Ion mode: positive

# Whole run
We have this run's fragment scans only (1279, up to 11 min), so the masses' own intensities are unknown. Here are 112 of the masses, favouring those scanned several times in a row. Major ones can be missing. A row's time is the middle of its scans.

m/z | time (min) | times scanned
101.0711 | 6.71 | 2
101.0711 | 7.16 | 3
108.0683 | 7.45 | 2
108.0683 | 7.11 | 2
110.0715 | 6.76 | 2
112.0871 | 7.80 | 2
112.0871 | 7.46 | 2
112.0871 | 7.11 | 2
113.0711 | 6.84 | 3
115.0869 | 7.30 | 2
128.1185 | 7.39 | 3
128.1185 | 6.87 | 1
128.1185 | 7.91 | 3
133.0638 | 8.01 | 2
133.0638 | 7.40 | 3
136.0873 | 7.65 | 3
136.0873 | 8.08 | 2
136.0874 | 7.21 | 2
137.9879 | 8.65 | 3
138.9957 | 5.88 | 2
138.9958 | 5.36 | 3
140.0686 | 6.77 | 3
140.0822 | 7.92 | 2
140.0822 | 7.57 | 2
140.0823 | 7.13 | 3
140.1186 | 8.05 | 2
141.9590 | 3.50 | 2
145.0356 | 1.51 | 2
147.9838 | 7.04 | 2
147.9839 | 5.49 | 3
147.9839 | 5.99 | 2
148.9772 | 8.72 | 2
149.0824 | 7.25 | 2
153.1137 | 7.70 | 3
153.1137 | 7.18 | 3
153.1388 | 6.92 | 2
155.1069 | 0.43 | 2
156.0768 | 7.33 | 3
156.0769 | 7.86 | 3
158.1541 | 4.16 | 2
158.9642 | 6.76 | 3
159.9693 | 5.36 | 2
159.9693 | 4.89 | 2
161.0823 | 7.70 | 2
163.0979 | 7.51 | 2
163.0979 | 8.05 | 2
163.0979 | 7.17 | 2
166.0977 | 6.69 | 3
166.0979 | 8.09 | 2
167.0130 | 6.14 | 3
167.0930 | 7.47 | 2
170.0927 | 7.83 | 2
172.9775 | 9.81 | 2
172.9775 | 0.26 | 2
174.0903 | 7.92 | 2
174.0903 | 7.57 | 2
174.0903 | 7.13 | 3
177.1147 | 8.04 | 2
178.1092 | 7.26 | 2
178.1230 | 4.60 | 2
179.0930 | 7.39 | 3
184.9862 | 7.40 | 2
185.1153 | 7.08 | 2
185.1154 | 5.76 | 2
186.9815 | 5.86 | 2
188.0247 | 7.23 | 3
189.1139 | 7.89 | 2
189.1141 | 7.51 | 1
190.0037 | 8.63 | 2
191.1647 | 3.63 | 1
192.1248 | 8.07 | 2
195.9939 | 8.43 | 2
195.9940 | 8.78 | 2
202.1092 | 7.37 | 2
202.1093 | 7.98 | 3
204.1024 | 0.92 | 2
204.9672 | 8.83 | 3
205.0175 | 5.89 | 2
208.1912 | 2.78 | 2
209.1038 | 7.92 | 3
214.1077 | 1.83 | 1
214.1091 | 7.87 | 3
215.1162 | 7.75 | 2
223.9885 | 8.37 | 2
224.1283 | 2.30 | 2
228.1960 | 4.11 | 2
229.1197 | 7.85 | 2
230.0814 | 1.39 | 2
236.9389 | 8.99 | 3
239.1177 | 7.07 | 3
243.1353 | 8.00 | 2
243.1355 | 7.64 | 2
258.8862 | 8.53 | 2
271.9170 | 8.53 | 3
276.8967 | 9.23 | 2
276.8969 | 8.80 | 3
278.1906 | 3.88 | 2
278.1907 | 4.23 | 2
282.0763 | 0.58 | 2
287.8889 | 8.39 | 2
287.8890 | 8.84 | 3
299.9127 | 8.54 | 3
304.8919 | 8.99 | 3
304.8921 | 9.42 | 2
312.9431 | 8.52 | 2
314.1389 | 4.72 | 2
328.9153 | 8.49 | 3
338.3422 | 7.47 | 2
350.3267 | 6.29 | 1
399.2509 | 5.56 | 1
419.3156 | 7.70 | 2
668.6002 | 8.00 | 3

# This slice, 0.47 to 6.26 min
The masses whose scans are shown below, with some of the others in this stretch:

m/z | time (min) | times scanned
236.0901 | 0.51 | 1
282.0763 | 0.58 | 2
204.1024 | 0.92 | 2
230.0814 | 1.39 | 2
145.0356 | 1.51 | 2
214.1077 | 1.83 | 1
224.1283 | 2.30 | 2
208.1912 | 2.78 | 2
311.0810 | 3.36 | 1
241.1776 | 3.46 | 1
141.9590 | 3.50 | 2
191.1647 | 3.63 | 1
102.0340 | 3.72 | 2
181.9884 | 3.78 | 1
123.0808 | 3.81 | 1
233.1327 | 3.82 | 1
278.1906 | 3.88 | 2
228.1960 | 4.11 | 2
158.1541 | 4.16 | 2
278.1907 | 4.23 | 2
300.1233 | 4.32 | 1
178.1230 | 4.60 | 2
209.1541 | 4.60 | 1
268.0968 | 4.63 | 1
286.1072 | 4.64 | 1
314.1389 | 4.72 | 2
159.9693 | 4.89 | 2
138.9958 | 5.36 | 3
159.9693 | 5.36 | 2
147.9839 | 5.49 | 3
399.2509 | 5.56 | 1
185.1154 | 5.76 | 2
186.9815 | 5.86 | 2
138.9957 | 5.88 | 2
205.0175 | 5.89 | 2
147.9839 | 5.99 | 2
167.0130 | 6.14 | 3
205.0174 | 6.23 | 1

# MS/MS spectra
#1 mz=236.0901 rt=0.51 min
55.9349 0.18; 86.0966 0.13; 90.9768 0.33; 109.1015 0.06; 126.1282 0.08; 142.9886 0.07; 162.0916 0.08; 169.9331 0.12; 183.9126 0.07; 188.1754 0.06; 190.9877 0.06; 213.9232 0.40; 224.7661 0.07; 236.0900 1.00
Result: Low-mass fragments fit 109.1015 C8H13+, 86.0966 C5H12N+. Possible markers: 86.0966 (leucine or isoleucine immonium).

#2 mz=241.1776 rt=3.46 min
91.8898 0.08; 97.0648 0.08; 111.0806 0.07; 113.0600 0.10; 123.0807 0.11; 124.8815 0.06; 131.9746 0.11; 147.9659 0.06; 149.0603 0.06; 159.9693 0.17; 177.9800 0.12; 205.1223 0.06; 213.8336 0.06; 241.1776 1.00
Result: The ion is C12H26NaO3+. This ion alone may not settle the call.

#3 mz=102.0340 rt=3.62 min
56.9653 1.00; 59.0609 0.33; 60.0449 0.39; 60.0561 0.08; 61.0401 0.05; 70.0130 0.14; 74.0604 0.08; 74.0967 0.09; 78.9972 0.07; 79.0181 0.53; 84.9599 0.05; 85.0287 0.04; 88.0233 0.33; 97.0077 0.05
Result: No confident match or formula.

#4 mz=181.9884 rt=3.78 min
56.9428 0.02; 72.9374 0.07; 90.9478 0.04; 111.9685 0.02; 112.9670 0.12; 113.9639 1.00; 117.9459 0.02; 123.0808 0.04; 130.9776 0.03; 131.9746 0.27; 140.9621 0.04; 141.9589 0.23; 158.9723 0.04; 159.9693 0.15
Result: Reads as inorganic or metal-containing ion. Estimated probability 0.80.

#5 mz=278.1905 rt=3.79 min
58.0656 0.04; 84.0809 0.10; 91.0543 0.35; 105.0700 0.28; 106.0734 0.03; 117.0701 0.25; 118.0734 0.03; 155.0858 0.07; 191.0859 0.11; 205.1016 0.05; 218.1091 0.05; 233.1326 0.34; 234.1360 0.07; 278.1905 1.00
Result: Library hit: Amitriptyline; C20H23N; [M+H]+; CN(C)CCC=C1c2ccccc2CCc2ccccc21.
Peaks:
  58.0656 C3H8N+ dimethyliminium
  84.0809 C5H10N+
  91.0543 C7H7+ benzyl/tropylium
  105.0700 C8H9+
  117.0701 C9H9+
  155.0858 C12H11+
  191.0859 C15H11+
  205.1016 C16H13+
  218.1091 C17H14+•
  233.1326 C18H17+
  278.1905 precursor

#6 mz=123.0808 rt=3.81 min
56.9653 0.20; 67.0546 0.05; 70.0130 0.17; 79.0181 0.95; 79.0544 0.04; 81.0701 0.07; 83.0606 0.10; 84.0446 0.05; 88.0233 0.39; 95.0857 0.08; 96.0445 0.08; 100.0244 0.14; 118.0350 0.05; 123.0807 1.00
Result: Ion C8H11O+, likely [M+H]+ of C8H10O; structure open.

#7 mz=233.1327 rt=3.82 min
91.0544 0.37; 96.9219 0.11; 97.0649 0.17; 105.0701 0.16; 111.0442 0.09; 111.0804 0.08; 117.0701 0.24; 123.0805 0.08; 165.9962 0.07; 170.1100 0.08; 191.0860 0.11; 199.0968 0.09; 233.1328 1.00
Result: Best ion formula, uncertain: C18H17+. A better scan would help confirm this. Estimated probability 0.81.
Peaks:
  91.0544 C7H7+
  105.0701 C8H9+
  117.0701 C9H9+
  170.1100 C13H14+•
  191.0860 C15H11+
  233.1328 precursor

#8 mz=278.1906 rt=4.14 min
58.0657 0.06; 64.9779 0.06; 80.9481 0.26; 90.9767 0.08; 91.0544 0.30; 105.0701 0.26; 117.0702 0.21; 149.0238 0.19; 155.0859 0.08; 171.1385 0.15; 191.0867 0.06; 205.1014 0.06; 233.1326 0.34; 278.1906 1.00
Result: The ion is C20H24N+. Estimated probability 1.00.
Peaks:
  58.0657 C3H8N+
  91.0544 C7H7+
  105.0701 C8H9+
  117.0702 C9H9+
  155.0859 C12H11+
  191.0867 C15H11+
  205.1014 C16H13+
  233.1326 C18H17+
  278.1906 precursor

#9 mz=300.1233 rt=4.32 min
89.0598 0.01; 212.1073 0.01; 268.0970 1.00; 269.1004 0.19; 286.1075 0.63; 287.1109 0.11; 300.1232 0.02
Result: Ion C17H18NO4+, likely [M+H]+ of C17H17NO4; structure open. Estimated probability 0.96.
Structure candidates for C17H17NO4 [M+H]+, most likely first:
  0.20 COC(=O)c1cc2cc3c4c(c2oc1=O)CCCN4CCC3 (in silico)
  0.80 something else
Peaks:
  268.0970 C16H14NO3+
  286.1075 C16H16NO4+
  300.1232 precursor

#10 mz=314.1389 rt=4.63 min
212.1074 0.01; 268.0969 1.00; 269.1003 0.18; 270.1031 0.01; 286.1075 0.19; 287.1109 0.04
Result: C18H19NO4, seen as [M+H]+; assigned to Coumarin 314, CCOC(=O)c1cc2cc3c4c(c2oc1=O)CCCN4CCC3. Estimated probability 0.94.
Structure candidates for C18H19NO4 [M+H]+, most likely first:
  0.94 Coumarin 314, CCOC(=O)c1cc2cc3c4c(c2oc1=O)CCCN4CCC3
  0.06 something else
Peaks:
  268.0969 C16H14NO3+
  286.1075 C16H16NO4+

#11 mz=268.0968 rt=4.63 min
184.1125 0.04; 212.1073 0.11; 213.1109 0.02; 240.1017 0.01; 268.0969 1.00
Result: The ion is C16H14NO3+. Estimated probability 0.99.
Peaks:
  184.1125 C13H14N+
  212.1073 C14H14NO+
  240.1017 C15H14NO2+
  268.0969 precursor

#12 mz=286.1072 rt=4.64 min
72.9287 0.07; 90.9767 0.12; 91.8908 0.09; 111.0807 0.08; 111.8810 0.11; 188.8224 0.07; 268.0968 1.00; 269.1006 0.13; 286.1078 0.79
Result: [M+H]+ of C16H15NO4, probably Coumarin 343, O=C(O)c1cc2cc3c4c(c2oc1=O)CCCN4CCC3. Estimated probability 0.72.
Structure candidates for C16H15NO4 [M+H]+, most likely first:
  0.72 Coumarin 343, O=C(O)c1cc2cc3c4c(c2oc1=O)CCCN4CCC3
  0.28 something else
Peaks:
  111.0807 C7H11O+
  268.0968 C16H14NO3+
  286.1078 precursor

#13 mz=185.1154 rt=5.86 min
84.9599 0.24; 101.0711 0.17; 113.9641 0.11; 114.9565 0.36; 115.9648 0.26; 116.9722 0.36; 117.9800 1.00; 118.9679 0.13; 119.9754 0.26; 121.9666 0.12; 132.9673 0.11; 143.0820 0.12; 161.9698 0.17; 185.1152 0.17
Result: Reads as inorganic or metal-containing ion. A better scan would help confirm this. Estimated probability 0.78.

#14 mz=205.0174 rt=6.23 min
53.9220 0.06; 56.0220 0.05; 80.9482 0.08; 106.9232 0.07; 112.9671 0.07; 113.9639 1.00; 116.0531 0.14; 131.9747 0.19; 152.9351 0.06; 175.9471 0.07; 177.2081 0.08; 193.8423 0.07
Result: Reads as inorganic or metal-containing ion. Estimated probability 0.80.

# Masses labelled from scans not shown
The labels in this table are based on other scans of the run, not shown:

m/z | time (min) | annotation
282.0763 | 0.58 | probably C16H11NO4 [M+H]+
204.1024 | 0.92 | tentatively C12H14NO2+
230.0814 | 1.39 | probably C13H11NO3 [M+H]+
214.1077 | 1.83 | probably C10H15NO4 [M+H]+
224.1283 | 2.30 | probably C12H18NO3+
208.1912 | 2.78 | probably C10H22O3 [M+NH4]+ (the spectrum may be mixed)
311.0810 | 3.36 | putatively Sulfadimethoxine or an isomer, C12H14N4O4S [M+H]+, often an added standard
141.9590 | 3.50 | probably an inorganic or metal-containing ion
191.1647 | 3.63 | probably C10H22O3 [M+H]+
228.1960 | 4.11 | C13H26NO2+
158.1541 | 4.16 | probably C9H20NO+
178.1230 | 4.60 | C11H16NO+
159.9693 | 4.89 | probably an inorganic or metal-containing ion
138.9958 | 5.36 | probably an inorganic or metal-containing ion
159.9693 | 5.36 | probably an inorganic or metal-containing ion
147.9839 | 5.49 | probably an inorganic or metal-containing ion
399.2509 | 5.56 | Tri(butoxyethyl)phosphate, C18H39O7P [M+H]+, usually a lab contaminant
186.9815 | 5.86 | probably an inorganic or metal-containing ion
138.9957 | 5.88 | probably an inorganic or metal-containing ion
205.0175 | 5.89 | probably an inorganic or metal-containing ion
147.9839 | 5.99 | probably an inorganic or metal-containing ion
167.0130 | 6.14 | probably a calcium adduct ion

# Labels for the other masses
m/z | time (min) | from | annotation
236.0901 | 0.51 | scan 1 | unassigned
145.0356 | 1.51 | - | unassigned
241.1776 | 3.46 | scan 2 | probably C12H26NaO3+
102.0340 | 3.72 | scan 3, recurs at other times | unassigned (perhaps background, or a peak's tail)
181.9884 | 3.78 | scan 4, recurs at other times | probably an inorganic or metal-containing ion (perhaps background, or a peak's tail)
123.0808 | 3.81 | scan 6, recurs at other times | probably C8H10O [M+H]+ (perhaps background, or a peak's tail)
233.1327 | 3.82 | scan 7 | tentatively C18H17+
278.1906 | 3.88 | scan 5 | putatively Amitriptyline, C20H23N [M+H]+
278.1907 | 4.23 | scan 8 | C20H24N+
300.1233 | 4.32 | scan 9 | probably C17H17NO4 [M+H]+
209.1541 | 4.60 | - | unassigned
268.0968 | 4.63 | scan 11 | C16H14NO3+
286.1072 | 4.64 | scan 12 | likely Coumarin 343, C16H15NO4 [M+H]+, usually a lab contaminant
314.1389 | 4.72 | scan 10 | Coumarin 314, C18H19NO4 [M+H]+, usually a lab contaminant
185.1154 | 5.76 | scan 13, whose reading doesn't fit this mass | unassigned
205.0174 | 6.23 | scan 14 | probably an inorganic or metal-containing ion